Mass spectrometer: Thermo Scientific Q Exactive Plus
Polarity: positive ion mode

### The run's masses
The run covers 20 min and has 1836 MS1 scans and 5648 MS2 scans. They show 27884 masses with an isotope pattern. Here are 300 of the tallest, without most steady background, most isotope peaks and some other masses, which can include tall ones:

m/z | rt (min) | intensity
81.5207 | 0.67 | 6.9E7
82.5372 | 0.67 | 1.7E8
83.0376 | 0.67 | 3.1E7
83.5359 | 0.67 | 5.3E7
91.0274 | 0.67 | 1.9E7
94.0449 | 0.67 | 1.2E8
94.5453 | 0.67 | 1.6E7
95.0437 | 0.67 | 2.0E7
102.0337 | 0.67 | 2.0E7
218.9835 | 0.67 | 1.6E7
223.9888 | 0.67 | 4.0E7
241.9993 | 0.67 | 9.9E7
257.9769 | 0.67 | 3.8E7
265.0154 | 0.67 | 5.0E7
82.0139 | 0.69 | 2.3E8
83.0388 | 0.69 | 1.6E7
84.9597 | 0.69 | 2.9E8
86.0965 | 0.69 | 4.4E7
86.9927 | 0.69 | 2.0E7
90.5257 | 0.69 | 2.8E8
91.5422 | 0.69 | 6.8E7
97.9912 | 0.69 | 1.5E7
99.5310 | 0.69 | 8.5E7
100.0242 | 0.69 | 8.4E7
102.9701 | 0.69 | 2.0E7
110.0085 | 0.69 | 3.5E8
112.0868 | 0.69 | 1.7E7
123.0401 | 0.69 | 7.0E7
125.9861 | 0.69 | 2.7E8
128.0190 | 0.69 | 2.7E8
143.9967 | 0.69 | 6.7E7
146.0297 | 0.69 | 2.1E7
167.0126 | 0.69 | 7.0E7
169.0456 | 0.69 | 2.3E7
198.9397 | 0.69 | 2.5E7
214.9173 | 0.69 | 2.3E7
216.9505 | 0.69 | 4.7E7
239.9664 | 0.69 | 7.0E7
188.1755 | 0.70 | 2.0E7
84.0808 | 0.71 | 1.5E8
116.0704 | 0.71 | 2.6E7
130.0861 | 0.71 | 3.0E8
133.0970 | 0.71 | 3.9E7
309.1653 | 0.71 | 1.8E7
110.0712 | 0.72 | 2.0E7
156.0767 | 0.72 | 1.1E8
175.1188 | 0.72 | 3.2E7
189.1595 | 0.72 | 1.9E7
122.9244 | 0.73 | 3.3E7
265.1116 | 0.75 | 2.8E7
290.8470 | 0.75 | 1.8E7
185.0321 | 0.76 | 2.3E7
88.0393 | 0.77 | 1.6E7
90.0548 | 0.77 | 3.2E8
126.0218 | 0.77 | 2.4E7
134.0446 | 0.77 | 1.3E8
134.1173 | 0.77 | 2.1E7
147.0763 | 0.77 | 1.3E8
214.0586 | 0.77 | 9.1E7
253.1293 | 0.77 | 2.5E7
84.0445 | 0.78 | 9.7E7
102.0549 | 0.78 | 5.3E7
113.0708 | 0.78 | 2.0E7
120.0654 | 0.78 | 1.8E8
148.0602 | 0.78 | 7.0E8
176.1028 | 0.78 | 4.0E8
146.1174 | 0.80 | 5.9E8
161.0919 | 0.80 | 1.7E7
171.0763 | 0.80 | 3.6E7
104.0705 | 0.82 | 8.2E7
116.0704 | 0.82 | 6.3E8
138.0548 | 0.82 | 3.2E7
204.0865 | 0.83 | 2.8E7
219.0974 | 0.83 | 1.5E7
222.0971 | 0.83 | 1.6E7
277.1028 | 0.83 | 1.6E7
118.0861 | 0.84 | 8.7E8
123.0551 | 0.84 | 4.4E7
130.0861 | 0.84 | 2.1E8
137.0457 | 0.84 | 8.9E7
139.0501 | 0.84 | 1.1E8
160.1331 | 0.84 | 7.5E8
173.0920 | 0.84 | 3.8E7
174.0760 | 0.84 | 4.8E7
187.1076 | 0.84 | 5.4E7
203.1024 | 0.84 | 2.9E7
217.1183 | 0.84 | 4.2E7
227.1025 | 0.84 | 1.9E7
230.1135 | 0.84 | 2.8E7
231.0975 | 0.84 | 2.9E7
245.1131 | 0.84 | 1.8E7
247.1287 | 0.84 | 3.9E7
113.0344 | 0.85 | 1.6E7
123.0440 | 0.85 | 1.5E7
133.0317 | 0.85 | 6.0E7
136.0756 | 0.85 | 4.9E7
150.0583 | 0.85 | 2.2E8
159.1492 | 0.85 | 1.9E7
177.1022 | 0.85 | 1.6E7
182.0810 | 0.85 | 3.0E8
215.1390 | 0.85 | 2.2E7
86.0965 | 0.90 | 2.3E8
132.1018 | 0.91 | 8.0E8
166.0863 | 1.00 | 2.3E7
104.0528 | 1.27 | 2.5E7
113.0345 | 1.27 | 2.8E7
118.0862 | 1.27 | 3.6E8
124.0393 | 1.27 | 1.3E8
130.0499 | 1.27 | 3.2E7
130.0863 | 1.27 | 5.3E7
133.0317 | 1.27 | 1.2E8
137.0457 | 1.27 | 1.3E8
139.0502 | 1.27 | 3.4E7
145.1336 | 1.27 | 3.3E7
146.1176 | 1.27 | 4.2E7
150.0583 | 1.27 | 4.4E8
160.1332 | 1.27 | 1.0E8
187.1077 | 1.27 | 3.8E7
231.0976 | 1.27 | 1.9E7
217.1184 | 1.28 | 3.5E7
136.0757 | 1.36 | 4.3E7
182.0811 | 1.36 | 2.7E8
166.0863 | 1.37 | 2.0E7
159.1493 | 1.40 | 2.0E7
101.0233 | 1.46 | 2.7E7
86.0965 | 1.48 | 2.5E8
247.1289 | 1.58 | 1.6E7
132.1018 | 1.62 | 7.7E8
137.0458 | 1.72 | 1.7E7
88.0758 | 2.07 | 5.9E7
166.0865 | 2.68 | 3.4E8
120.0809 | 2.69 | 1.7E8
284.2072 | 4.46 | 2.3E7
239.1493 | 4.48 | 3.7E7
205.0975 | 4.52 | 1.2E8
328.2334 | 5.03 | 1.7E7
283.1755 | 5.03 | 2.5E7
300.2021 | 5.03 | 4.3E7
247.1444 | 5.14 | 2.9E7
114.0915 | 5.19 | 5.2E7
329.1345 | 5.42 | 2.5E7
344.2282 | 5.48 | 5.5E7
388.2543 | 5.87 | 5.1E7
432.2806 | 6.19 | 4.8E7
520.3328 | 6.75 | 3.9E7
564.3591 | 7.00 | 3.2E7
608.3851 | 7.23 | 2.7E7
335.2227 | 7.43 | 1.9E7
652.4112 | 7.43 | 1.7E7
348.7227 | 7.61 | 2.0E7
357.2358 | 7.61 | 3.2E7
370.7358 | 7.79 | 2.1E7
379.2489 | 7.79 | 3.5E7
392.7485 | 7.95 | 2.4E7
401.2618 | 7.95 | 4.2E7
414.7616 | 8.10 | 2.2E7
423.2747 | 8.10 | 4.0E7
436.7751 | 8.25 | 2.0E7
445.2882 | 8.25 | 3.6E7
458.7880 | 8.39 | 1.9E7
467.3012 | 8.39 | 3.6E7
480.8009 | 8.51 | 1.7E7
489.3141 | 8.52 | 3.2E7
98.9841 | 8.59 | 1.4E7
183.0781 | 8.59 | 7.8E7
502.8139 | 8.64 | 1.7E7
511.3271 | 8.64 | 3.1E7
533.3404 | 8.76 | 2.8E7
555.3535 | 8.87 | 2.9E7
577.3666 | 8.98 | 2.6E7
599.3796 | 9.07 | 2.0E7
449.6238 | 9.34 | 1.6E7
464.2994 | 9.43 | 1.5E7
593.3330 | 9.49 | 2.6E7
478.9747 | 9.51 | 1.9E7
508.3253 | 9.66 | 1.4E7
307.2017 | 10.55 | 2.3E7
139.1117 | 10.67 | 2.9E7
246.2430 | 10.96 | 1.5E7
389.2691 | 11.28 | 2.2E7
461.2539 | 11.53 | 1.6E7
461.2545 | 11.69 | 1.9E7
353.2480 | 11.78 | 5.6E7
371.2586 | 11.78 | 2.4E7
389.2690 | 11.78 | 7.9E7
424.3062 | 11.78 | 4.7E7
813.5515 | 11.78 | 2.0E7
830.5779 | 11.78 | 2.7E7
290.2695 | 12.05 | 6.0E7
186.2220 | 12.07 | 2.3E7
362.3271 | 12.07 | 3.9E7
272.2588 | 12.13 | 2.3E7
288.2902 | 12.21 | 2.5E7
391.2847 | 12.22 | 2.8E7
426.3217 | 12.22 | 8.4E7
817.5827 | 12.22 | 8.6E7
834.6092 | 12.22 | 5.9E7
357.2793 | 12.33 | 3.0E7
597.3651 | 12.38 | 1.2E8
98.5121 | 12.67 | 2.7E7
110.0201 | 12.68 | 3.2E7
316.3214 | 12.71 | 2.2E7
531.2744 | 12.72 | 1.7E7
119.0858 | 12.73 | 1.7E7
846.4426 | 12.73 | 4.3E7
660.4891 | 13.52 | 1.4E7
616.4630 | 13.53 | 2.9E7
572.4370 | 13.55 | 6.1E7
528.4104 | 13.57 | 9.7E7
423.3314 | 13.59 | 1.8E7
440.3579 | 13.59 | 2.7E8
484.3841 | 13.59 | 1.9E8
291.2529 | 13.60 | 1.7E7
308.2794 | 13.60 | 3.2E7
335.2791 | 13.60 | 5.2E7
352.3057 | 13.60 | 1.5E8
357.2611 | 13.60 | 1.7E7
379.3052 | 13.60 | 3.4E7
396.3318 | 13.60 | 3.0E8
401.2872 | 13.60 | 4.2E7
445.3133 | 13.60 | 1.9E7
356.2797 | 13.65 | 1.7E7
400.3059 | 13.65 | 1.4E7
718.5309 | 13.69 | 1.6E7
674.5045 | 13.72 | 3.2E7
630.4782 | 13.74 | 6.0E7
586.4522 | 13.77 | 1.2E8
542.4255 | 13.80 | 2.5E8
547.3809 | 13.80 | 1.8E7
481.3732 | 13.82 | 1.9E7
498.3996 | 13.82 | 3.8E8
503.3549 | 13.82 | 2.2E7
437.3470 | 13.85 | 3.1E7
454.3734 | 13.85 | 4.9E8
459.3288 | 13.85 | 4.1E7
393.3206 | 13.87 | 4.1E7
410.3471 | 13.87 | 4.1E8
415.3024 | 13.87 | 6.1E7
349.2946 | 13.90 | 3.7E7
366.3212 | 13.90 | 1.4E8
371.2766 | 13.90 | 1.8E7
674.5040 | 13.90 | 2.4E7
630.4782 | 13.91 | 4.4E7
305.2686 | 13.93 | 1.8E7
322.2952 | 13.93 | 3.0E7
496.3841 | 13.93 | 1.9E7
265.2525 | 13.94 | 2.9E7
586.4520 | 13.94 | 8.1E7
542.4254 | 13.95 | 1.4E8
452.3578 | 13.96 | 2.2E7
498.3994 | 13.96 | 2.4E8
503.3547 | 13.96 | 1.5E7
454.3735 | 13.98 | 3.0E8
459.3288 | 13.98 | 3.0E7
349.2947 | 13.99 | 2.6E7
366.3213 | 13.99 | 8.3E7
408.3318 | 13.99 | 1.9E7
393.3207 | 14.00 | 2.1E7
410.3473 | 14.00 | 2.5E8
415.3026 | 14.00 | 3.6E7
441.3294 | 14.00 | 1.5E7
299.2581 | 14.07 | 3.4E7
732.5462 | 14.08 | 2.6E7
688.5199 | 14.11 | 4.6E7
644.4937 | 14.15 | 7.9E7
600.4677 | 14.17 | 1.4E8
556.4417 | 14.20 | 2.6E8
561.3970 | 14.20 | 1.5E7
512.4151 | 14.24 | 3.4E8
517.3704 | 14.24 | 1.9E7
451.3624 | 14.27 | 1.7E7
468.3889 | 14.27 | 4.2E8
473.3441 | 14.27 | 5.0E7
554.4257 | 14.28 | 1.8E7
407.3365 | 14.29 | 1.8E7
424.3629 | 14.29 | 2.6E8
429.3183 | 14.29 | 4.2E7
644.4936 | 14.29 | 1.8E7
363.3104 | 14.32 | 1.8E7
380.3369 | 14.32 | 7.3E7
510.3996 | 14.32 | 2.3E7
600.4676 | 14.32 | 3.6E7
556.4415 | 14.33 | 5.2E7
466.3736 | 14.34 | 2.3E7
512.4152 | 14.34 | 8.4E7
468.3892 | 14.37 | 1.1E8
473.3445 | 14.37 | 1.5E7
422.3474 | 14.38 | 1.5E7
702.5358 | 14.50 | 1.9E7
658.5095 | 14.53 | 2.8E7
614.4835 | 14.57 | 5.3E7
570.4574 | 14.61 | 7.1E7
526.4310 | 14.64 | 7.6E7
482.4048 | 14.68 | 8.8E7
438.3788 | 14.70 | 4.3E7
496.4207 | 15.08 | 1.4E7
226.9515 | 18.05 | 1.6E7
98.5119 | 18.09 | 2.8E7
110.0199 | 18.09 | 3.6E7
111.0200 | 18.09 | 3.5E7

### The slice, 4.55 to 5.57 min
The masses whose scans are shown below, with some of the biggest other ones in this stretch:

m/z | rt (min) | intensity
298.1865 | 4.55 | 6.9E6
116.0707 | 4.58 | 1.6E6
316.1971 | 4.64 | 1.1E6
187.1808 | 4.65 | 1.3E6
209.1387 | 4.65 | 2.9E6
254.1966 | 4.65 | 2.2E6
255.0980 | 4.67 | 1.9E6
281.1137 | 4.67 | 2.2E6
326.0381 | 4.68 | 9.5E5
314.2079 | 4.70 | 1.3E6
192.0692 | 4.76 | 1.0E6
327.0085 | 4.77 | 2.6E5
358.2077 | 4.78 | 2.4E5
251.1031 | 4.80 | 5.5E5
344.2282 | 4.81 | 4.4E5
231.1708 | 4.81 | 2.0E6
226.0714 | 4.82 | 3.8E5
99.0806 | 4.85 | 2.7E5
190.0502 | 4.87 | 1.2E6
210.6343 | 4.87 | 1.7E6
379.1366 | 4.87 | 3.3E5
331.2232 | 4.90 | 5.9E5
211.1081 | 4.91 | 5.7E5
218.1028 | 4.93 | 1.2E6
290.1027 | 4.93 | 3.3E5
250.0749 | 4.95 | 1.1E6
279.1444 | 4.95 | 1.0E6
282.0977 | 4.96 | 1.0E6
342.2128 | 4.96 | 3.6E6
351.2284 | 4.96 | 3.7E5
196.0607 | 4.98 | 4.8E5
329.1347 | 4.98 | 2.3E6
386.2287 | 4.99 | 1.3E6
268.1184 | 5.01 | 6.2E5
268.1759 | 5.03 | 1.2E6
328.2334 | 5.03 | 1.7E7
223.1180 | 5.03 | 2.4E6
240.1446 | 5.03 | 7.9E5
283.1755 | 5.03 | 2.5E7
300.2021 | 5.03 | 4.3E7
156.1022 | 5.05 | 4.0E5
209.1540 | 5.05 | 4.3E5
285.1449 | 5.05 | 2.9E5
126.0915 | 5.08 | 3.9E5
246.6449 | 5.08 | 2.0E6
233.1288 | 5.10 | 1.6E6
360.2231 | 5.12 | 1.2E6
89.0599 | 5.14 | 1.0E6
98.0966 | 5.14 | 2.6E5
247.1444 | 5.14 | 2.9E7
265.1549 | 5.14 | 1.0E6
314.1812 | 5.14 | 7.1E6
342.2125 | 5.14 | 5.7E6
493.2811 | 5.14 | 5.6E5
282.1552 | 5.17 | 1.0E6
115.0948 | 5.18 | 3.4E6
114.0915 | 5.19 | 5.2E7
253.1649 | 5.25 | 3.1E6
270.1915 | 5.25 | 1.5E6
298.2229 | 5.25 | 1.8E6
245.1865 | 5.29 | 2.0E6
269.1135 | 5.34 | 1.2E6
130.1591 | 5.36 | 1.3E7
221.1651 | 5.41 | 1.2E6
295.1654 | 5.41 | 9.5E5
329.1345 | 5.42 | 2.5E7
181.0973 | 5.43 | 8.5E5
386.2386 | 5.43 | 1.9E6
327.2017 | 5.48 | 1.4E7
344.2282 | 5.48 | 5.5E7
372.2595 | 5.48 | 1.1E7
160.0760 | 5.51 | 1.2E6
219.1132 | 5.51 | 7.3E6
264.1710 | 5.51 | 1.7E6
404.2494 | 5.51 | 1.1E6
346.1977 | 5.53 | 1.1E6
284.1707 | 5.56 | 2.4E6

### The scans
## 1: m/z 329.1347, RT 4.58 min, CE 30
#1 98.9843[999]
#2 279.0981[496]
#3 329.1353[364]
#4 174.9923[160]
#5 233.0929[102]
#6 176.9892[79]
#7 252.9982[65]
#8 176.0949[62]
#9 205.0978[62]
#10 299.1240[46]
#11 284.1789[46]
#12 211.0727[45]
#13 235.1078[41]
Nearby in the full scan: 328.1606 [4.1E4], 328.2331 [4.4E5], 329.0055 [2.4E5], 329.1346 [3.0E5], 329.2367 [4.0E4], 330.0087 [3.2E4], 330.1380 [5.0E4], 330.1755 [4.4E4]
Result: Composition C14H21N2O7+; not identified further. This scan alone may not settle the call. Some main peaks are unassigned, so the spectrum may be mixed. The spectrum may be mixed.

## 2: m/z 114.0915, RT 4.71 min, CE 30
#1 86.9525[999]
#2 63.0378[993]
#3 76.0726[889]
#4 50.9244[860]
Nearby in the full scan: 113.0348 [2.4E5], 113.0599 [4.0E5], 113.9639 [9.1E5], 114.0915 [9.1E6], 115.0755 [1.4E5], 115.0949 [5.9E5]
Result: Composition C6H12NO+; not identified further. Some main peaks are unassigned, so the spectrum may be mixed.

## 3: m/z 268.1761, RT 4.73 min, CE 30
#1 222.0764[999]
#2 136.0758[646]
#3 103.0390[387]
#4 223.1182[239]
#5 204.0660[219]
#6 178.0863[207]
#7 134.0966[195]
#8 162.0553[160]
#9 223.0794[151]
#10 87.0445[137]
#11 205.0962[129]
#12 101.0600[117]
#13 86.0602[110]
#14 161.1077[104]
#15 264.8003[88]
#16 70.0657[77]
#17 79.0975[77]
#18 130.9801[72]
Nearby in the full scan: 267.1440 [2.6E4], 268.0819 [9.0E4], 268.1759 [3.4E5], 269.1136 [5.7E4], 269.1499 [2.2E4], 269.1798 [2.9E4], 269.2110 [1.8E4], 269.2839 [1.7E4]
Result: Composition C11H26NO6+; not identified further. This scan alone may not settle the call.

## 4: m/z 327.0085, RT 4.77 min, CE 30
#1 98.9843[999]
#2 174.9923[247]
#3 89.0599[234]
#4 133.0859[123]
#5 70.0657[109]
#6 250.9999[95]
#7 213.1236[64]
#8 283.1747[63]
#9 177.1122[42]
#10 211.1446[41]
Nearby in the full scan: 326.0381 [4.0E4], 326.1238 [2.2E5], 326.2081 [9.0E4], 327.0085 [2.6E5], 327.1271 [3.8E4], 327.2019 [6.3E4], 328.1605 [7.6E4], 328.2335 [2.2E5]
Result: Low-mass fragments fit 89.0599 C4H9O2+, 70.0657 C4H8N+. Formula: undetermined. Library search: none.

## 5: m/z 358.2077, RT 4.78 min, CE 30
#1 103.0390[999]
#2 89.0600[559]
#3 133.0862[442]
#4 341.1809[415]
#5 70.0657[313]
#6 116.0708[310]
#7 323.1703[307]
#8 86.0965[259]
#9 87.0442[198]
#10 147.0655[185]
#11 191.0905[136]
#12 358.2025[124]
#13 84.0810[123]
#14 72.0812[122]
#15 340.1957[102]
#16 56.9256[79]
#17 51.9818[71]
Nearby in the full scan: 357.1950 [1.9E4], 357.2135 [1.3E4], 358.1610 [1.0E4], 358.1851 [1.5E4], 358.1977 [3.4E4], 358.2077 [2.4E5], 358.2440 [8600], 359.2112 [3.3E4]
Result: Probably not a sample metabolite as such: magnesium adduct ion, MgC16H33N3O2Cl+. Estimated probability 0.54.

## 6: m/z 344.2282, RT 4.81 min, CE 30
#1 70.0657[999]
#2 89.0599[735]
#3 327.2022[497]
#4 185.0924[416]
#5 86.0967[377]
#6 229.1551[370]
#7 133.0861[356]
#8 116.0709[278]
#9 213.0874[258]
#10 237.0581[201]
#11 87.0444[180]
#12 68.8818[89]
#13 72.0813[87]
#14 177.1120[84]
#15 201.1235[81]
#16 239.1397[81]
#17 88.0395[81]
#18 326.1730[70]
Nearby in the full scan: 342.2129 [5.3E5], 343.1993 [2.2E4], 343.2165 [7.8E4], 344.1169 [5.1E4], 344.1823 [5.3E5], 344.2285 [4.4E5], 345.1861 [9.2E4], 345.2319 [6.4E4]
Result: Composition C14H34NO8+; not identified further. Estimated probability 0.98. Class: Organooxygen compounds. This scan alone may not settle the call. The spectrum may be mixed.
Peak assignments:
327.2022 = C14H31O8+ (loss of NH3)
177.1120 = C8H17O4+
133.0861 = C6H13O3+
89.0599 = C4H9O2+
87.0444 = C4H7O2+

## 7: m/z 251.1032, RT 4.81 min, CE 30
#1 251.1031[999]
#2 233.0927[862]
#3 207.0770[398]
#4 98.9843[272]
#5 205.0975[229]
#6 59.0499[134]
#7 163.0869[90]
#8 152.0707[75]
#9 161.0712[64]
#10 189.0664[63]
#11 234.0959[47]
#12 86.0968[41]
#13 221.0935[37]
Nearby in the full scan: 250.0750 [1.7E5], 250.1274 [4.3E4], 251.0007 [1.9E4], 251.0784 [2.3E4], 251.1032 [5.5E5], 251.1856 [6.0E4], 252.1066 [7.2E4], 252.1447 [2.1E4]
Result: Composition C12H15N2O4+; not identified further. Estimated probability 1.00.
Peak assignments:
251.1031 = C12H15N2O4+ precursor
233.0927 = C12H13N2O3+ (loss of H2O)
207.0770 = C10H11N2O3+ (loss of C2H4O)
205.0975 = C11H13N2O2+ (loss of CH2O2)
189.0664 = C10H9N2O2+ (loss of C2H6O2)
163.0869 = C9H11N2O+ (loss of C3H4O3)
161.0712 = C9H9N2O+ (loss of C3H6O3)
152.0707 = C8H10NO2+ (loss of C4H5NO2)
59.0499 = C3H7O+

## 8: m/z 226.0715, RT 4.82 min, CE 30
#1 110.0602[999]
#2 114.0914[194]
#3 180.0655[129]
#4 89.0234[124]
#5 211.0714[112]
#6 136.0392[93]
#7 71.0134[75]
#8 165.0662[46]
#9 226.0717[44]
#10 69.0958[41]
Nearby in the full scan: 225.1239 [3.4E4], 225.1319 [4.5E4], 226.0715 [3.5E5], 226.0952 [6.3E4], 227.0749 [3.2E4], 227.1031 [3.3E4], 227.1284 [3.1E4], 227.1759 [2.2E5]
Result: C10H12NO5+; most likely C10H11NO5 as [M+H]+. No structure assigned. Estimated probability 0.96.
Structure candidates for C10H11NO5 [M+H]+, most likely first:
O=C(CC(O)C(=O)O)Nc1ccccc1O (in silico), p=11%
other, p=89%
Peak assignments:
226.0717 = C10H12NO5+ precursor
180.0655 = C9H10NO3+ (loss of CH2O2)
136.0392 = C7H6NO2+ (loss of C3H6O3)
110.0602 = C6H8NO+
89.0234 = C3H5O3+
71.0134 = C3H3O2+

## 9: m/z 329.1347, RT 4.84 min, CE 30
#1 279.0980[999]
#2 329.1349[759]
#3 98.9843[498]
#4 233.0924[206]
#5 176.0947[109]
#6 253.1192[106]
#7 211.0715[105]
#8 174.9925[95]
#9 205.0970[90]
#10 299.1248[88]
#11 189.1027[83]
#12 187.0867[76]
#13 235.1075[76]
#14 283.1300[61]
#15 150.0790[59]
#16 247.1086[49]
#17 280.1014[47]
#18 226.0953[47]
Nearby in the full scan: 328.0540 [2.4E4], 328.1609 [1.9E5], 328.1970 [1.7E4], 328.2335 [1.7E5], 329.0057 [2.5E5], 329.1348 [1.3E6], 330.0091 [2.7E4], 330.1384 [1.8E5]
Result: C14H21N2O7+; most likely C14H20N2O7 as [M+H]+. No structure assigned. Estimated probability 0.93.
Structure candidates for C14H20N2O7 [M+H]+, most likely first:
CC=C(NC1=C(OC)C(=NCC(=O)O)CC(O)(CO)C1)C(=O)O, p=21%
COC1=C(NC(C(=O)O)C(C)O)C=C(CO)CC1=NCC(=O)O (in silico), p=7%
other, p=72%
Peak assignments:
329.1349 = C14H21N2O7+ precursor
299.1248 = C13H19N2O6+ (loss of CH2O)
283.1300 = C13H19N2O5+ (loss of CH2O2)
279.0980 = C13H15N2O5+
253.1192 = C12H17N2O4+ (loss of C2H4O3)
247.1086 = C13H15N2O3+
235.1075 = C12H15N2O3+ (loss of C2H6O4)
233.0924 = C12H13N2O3+
211.0715 = C9H11N2O4+
205.0970 = C11H13N2O2+
189.1027 = C11H13N2O+
187.0867 = C11H11N2O+
176.0947 = C10H12N2O+•

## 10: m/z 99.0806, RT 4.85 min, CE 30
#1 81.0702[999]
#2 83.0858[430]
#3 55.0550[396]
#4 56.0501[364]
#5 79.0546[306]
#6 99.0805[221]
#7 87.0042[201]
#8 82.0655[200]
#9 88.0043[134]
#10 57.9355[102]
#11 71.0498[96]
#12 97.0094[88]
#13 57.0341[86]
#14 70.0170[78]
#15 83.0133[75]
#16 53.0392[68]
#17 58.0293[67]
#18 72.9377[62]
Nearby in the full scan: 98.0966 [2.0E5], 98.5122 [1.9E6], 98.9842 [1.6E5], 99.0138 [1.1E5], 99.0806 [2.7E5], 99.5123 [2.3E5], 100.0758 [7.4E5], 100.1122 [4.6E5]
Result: C6H11O+; most likely C6H10O as [M+H]+. No structure assigned. The spectrum may be mixed.

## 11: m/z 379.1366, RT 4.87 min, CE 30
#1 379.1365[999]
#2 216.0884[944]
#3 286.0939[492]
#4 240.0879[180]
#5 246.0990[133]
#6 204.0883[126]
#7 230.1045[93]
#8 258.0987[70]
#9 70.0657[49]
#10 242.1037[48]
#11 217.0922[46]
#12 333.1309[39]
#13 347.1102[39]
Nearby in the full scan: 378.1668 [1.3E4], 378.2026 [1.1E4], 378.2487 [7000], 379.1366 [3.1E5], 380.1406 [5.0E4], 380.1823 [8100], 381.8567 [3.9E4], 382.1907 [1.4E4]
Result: C15H19N6O6+; most likely C15H18N6O6 as [M+H]+. No structure assigned. Estimated probability 0.91.
Structure candidates for C15H18N6O6 [M+H]+, most likely first:
COC(=O)NC(C(=O)O)C(O)Cc1c(C)nc2n(C)c3nc[nH]c3c(=O)n12 (in silico), p=22%
other, p=78%
Peak assignments:
379.1365 = C15H19N6O6+ precursor
347.1102 = C14H15N6O5+ (loss of CH4O)
333.1309 = C14H17N6O4+ (loss of CH2O2)
286.0939 = C13H12N5O3+ (loss of C2H7NO3)
258.0987 = C12H12N5O2+
246.0990 = C11H12N5O2+
242.1037 = C12H12N5O+
230.1045 = C11H12N5O+
216.0884 = C10H10N5O+
204.0883 = C9H10N5O+
70.0657 = C4H8N+

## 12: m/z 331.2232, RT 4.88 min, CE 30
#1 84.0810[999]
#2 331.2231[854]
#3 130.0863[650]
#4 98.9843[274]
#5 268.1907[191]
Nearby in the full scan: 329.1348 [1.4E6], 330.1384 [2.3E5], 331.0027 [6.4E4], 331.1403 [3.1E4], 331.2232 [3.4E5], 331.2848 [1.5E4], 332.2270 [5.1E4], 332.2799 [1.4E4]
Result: C16H31N2O5+; most likely C16H30N2O5 as [M+H]+. No structure assigned. Estimated probability 0.94. Class: Carboxylic acids and derivatives.
Structure candidates for C16H30N2O5 [M+H]+, most likely first:
NC(CCCCNC(=O)CCCCCCCCC(=O)O)C(=O)O (in silico), p=12%
NCCCCC(NC(=O)CCCCCCCCC(=O)O)C(=O)O (in silico), p=7%
other, p=81%
Peak assignments:
331.2231 = C16H31N2O5+ precursor
268.1907 = C15H26NO3+ (loss of CH5NO2)
130.0863 = C6H12NO2+
84.0810 = C5H10N+

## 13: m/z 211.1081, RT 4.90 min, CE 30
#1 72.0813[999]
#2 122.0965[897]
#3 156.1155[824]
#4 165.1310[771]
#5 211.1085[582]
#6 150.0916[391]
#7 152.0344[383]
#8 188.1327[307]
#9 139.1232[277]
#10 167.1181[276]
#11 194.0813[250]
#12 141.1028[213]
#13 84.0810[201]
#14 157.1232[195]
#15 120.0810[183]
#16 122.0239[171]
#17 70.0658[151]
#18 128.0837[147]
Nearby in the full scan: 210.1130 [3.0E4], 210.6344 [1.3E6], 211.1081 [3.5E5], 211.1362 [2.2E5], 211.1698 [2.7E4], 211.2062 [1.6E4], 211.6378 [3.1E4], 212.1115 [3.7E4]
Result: C10H15N2O3+; most likely C10H14N2O3 as [M+H]+. No structure assigned. Estimated probability 0.85. The spectrum may be mixed.
Structure candidates for C10H14N2O3 [M+H]+, most likely first:
NCCCCn1c(C=O)ccc1C(=O)O (in silico), p=12%
other, p=88%
Peak assignments:
211.1085 = C10H15N2O3+ precursor
194.0813 = C10H12NO3+ (loss of NH3)
167.1181 = C9H15N2O+ (loss of CO2)
152.0344 = C7H6NO3+ (loss of C3H9N)
150.0916 = C9H12NO+ (loss of CH3NO2)
141.1028 = C7H13N2O+ (loss of C3H2O2)
139.1232 = C8H15N2+ (loss of C2O3)
122.0965 = C8H12N+ (loss of C2H3NO3)
122.0239 = C6H4NO2+ (loss of C4H11NO)
120.0810 = C8H10N+ (loss of C2H5NO3)
84.0810 = C5H10N+
72.0813 = C4H10N+
70.0658 = C4H8N+

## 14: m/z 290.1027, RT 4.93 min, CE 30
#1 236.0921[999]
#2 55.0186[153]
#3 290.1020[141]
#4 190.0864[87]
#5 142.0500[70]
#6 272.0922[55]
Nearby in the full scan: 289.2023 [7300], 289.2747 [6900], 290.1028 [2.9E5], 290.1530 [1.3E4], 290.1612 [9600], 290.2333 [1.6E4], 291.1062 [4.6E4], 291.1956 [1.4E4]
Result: Best ion formula, uncertain: C15H16NO5+. Estimated probability 0.51.
Peak assignments:
290.1020 = C15H16NO5+ precursor
272.0922 = C15H14NO4+ (loss of H2O)
236.0921 = C12H14NO4+ (loss of C3H2O)
190.0864 = C11H12NO2+
142.0500 = C6H8NO3+
55.0186 = C3H3O+

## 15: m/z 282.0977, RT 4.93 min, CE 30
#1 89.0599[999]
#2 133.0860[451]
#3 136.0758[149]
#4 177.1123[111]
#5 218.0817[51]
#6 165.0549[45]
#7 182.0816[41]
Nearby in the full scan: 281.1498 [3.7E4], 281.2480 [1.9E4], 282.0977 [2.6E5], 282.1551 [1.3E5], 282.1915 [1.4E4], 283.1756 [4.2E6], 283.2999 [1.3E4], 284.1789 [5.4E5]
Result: C13H16NO6+; most likely C13H15NO6 as [M+H]+. No structure assigned. Estimated probability 0.91. Class: Carboxylic acids and derivatives.
Structure candidates for C13H15NO6 [M+H]+, most likely first:
O=C(O)CCC(=O)NC(Cc1ccc(O)cc1)C(=O)O, p=28%
other, p=72%
Peak assignments:
218.0817 = C12H12NO3+ (loss of CH2O2 + H2O)
182.0816 = C9H12NO3+
165.0549 = C9H9O3+
136.0758 = C8H10NO+
89.0599 = C4H9O2+

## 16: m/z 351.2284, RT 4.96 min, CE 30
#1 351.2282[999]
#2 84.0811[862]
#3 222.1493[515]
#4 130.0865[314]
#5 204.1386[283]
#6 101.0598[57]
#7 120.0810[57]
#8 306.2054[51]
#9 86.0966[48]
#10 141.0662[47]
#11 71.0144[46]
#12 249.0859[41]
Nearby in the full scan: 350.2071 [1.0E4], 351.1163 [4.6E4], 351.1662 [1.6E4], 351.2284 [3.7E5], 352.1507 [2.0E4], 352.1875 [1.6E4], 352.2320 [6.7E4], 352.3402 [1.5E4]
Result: Formula C19H30N2O4 ([M+H]+), rings plus double bonds: 6. No structure assigned.
Peak assignments:
351.2282 = C19H31N2O4+ precursor
306.2054 = C18H28NO3+ (loss of CH3NO)
222.1493 = C13H20NO2+
204.1386 = C13H18NO+
141.0662 = C6H9N2O2+
130.0865 = C6H12NO2+
120.0810 = C8H10N+
101.0598 = C5H9O2+
86.0966 = C5H12N+
84.0811 = C5H10N+

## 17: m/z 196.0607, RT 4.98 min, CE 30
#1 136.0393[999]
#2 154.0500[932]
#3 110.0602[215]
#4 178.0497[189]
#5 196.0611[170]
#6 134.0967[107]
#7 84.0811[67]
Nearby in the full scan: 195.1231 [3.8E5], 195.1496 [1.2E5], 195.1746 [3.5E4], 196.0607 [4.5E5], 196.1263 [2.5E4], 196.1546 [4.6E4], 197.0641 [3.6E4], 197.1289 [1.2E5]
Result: C9H10NO4+; most likely C9H9NO4 as [M+H]+. No structure assigned. Estimated probability 0.98.
Structure candidates for C9H9NO4 [M+H]+, most likely first:
3-Acetamido-4-hydroxybenzoic acid, CC(=O)Nc1cc(C(=O)O)ccc1O, p=33%
4-acetamido-3-hydroxybenzoic acid, CC(=O)Nc1ccc(C(=O)O)cc1O, p=4%
other, p=63%
Peak assignments:
196.0611 = C9H10NO4+ precursor
178.0497 = C9H8NO3+ (loss of H2O)
154.0500 = C7H8NO3+ (loss of C2H2O)
136.0393 = C7H6NO2+ (loss of C2H4O2)
110.0602 = C6H8NO+ (loss of C3H2O3)

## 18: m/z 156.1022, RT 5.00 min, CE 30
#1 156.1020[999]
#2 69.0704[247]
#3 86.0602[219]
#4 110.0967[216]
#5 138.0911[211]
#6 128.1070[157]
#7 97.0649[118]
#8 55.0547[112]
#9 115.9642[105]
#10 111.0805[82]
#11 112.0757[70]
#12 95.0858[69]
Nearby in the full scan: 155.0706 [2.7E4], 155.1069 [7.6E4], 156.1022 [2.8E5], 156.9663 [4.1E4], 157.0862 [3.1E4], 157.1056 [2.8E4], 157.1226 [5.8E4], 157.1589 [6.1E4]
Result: Composition C8H14NO2+; not identified further. Estimated probability 1.00.
Peak assignments:
156.1020 = C8H14NO2+ precursor
138.0911 = C8H12NO+ (loss of H2O)
128.1070 = C7H14NO+ (loss of CO)
112.0757 = C6H10NO+ (loss of C2H4O)
111.0805 = C7H11O+ (loss of CH3NO)
110.0967 = C7H12N+ (loss of CH2O2)
97.0649 = C6H9O+ (loss of C2H5NO)
95.0858 = C7H11+ (loss of CH3NO2)
86.0602 = C4H8NO+ (loss of C4H6O)
69.0704 = C5H9+ (loss of C3H5NO2)
55.0547 = C4H7+

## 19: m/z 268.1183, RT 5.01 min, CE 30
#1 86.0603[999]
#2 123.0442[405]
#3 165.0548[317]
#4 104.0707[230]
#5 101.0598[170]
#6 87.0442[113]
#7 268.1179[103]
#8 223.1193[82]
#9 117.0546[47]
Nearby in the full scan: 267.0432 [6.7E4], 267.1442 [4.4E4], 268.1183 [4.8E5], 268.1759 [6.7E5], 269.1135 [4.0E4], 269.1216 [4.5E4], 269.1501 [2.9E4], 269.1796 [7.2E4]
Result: C13H18NO5+; most likely C13H17NO5 as [M+H]+. No structure assigned. Estimated probability 0.98.
Structure candidates for C13H17NO5 [M+H]+, most likely first:
O=C(O)CCCNC(=O)CCc1ccc(O)c(O)c1 (in silico), p=22%
other, p=78%
Peak assignments:
268.1179 = C13H18NO5+ precursor
165.0548 = C9H9O3+
123.0442 = C7H7O2+
117.0546 = C5H9O3+
104.0707 = C4H10NO2+
101.0598 = C5H9O2+
87.0442 = C4H7O2+
86.0603 = C4H8NO+

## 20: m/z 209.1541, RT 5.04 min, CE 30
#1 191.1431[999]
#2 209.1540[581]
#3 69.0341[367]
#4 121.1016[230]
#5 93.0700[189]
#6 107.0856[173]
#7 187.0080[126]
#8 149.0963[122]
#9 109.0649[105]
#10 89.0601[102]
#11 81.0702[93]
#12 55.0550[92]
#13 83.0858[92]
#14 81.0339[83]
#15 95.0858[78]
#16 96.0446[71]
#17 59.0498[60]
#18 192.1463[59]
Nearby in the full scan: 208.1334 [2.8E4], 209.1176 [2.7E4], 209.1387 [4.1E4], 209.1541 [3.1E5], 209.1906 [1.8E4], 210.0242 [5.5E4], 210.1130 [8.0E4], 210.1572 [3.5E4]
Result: Composition C13H21O2+; not identified further. Estimated probability 1.00.
Peak assignments:
209.1540 = C13H21O2+ precursor
191.1431 = C13H19O+ (loss of H2O)
149.0963 = C10H13O+ (loss of C3H8O)
121.1016 = C9H13+ (loss of C4H8O2)
109.0649 = C7H9O+
107.0856 = C8H11+
95.0858 = C7H11+
93.0700 = C7H9+
83.0858 = C6H11+
81.0702 = C6H9+
81.0339 = C5H5O+
69.0341 = C4H5O+
59.0498 = C3H7O+
55.0550 = C4H7+

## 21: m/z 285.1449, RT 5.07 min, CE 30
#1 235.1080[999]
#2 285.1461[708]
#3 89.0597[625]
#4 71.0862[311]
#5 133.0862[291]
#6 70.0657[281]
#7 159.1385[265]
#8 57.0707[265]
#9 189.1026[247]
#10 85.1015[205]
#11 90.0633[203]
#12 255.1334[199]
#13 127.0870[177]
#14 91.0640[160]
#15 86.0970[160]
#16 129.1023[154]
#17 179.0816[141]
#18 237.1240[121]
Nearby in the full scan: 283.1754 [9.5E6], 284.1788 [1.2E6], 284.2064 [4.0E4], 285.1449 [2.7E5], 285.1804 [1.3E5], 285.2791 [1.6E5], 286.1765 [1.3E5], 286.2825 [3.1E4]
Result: Composition C13H21N2O5+; not identified further. This ion alone may not settle the call. Estimated probability 0.98.
Peak assignments:
285.1461 = C13H21N2O5+ precursor
255.1334 = C12H19N2O4+ (loss of CH2O)
237.1240 = C12H17N2O3+ (loss of CH4O2)
235.1080 = C12H15N2O3+
189.1026 = C11H13N2O+
179.0816 = C9H11N2O2+
159.1385 = C9H19O2+
133.0862 = C6H13O3+
129.1023 = C6H13N2O+
127.0870 = C6H11N2O+
89.0597 = C4H9O2+
86.0970 = C5H12N+
85.1015 = C6H13+
71.0862 = C5H11+
70.0657 = C4H8N+
57.0707 = C4H9+

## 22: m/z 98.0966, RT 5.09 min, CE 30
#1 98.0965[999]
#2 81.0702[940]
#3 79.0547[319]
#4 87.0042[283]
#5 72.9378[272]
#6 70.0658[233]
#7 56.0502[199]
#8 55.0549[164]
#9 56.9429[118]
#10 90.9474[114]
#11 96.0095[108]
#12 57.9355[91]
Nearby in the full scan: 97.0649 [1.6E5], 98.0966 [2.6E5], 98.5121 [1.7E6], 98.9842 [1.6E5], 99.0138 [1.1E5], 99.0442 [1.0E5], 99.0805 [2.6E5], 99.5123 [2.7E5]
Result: Composition C6H12N+; not identified further. Estimated probability 0.99.
Peak assignments:
98.0965 = C6H12N+ precursor
81.0702 = C6H9+ (loss of NH3)
70.0658 = C4H8N+ (loss of C2H4)
56.0502 = C3H6N+ (loss of C3H6)
55.0549 = C4H7+ (loss of C2H5N)

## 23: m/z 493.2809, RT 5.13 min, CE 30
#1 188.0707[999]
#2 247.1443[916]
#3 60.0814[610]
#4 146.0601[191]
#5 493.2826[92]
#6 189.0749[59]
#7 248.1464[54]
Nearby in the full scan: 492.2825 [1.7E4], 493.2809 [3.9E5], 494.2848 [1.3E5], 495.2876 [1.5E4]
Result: Composition C28H37N4O4+; not identified further. Estimated probability 0.97.
Peak assignments:
493.2826 = C28H37N4O4+ precursor
247.1443 = C14H19N2O2+
188.0707 = C11H10NO2+
146.0601 = C9H8NO+
60.0814 = C3H10N+

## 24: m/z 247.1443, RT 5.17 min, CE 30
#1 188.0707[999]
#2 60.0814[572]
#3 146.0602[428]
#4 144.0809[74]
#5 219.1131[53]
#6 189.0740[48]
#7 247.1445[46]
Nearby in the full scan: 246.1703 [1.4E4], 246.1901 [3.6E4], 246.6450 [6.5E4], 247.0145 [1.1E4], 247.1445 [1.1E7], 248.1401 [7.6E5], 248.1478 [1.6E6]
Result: Neutral formula C14H18N2O2 ([M+H]+); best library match Hypaphorine, SMILES C[N+](C)(C)C(Cc1c[nH]c2ccccc12)C(=O)[O-]. Class: Organic acids and derivatives / Carboxylic acids and derivatives.
Peak assignments:
247.1445 = C14H19N2O2+ precursor
188.0707 = C11H10NO2+ (loss of C3H9N)
146.0602 = C9H8NO+
144.0809 = C10H10N+
60.0814 = C3H10N+ protonated trimethylamine

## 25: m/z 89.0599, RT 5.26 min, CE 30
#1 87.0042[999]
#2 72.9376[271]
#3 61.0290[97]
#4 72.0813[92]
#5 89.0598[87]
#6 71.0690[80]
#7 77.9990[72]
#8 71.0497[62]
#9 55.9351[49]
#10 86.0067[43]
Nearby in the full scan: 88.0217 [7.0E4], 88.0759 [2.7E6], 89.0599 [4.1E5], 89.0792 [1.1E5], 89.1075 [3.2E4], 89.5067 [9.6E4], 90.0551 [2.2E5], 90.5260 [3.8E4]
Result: Composition C4H9O2+; not identified further. May be an in-source fragment. Some main peaks are unassigned, so the spectrum may be mixed.

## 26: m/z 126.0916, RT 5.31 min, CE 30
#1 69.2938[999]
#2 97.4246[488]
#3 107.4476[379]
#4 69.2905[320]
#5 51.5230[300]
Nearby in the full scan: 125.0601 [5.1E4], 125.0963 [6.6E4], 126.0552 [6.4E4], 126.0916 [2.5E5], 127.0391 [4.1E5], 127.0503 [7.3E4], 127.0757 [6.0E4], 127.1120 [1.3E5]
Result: Best ion formula, uncertain: C7H12NO+. This scan alone may not settle the call. Some main peaks are unassigned, so the spectrum may be mixed.

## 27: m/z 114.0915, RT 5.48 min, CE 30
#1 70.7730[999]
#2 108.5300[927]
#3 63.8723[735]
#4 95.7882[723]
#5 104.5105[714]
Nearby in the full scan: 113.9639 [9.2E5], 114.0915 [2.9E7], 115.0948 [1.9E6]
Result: Composition C6H12NO+; not identified further. This scan alone may not settle the call. Some main peaks are unassigned, so the spectrum may be mixed.

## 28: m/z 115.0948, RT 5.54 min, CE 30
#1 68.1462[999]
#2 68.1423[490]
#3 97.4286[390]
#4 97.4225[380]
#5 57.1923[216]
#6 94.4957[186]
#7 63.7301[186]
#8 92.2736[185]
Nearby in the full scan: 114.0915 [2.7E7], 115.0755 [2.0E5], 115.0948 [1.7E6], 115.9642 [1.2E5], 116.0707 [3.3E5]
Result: Best ion formula, uncertain: C6H12NO+. The selected precursor is its M+1 isotope peak.

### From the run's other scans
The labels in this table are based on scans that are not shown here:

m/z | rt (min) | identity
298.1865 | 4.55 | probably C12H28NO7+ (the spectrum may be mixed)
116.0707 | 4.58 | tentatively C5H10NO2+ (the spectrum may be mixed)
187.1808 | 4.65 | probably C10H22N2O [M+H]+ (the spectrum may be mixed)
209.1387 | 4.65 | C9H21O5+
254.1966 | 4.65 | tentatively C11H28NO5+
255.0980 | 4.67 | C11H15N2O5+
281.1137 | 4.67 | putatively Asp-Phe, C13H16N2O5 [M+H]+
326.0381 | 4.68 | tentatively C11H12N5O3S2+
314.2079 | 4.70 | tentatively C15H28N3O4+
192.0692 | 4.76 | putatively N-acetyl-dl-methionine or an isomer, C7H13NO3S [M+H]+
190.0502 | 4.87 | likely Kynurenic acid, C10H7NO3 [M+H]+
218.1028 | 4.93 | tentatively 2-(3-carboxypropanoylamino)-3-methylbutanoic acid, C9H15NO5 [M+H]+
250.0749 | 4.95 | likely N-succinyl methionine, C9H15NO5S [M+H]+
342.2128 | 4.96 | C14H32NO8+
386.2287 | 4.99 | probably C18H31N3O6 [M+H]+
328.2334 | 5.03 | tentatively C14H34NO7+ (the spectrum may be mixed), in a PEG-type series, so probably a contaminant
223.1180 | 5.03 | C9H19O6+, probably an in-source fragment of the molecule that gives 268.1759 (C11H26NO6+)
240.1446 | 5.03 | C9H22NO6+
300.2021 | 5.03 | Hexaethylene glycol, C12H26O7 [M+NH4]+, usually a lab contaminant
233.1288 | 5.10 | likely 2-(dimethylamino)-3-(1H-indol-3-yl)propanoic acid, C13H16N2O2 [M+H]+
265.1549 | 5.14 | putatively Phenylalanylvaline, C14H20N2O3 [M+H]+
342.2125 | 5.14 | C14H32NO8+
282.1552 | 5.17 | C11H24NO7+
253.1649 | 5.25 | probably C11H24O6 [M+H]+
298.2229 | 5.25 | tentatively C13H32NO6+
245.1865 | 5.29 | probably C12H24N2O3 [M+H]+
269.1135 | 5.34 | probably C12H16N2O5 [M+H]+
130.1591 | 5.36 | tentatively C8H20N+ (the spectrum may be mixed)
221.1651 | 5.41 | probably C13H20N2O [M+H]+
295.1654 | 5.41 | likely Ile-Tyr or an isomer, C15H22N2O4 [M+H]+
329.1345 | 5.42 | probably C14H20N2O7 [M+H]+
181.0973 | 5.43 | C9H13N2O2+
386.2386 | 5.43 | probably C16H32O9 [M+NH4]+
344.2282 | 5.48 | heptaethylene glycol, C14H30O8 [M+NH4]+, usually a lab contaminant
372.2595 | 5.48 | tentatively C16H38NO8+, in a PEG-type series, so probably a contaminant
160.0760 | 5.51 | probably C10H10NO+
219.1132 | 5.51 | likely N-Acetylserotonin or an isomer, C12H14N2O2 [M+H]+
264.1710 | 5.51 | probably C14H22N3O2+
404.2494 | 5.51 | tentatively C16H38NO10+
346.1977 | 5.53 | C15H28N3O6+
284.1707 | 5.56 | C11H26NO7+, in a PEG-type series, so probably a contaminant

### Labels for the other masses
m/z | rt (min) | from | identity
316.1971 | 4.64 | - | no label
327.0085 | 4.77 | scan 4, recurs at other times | no label (perhaps background, or a peak's tail)
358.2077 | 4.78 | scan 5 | probably a magnesium adduct ion
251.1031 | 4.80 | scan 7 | C12H15N2O4+
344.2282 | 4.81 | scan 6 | probably C14H34NO8+ (the spectrum may be mixed)
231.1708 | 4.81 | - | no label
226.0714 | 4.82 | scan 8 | probably C10H11NO5 [M+H]+
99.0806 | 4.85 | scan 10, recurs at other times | probably C6H10O [M+H]+ (the spectrum may be mixed) (perhaps background, or a peak's tail)
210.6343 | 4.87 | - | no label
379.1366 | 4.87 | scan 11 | probably C15H18N6O6 [M+H]+
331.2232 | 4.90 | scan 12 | probably C16H30N2O5 [M+H]+
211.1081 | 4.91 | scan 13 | probably C10H14N2O3 [M+H]+ (the spectrum may be mixed)
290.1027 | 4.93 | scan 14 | tentatively C15H16NO5+
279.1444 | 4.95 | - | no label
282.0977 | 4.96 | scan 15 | probably C13H15NO6 [M+H]+
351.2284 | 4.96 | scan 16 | probably C19H30N2O4 [M+H]+
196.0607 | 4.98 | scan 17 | probably C9H9NO4 [M+H]+
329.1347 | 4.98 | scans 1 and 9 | probably C14H20N2O7 [M+H]+
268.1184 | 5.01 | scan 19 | probably C13H17NO5 [M+H]+
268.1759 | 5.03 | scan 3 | probably C11H26NO6+
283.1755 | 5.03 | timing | probably [M+H]+ of the molecule that gives 300.2021 (Hexaethylene glycol), usually a lab contaminant
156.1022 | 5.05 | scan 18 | C8H14NO2+
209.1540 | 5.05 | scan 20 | C13H21O2+
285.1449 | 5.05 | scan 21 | probably C13H21N2O5+
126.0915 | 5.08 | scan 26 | tentatively C7H12NO+ (the spectrum may be mixed)
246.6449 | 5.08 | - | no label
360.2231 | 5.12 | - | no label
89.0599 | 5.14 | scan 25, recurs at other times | probably C4H9O2+ (the spectrum may be mixed) (perhaps background, or a peak's tail)
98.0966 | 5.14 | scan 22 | C6H12N+
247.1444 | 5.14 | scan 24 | putatively Hypaphorine, C14H18N2O2 [M+H]+
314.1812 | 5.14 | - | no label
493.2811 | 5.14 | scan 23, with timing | probably [2M+H]+ of the molecule that gives 247.1444 (putatively Hypaphorine)
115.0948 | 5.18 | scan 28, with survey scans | probably an isotope peak of 114.0915
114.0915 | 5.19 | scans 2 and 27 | probably C6H12NO+ (the spectrum may be mixed)
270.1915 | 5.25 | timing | probably [M+NH4]+ of the molecule that gives 253.1649 (C11H24O6)
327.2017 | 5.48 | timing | probably [M+H]+ of the molecule that gives 344.2282 (heptaethylene glycol), usually a lab contaminant

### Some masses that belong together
- At 5.03 min, 2 masses probably come from one molecule, Hexaethylene glycol (C12H26O7), usually a lab contaminant: 300.2021 [M+NH4]+ and 283.1755 [M+H]+.
- At 5.14 min, 2 masses probably come from one molecule, putatively Hypaphorine (C14H18N2O2): 247.1444 [M+H]+ and 493.2811 [2M+H]+.
- At 5.25 min, 2 masses probably come from one molecule, C11H24O6: 253.1649 [M+H]+ and 270.1915 [M+NH4]+.
- At 5.48 min, 2 masses probably come from one molecule, heptaethylene glycol (C14H30O8), usually a lab contaminant: 344.2282 [M+NH4]+ and 327.2017 [M+H]+.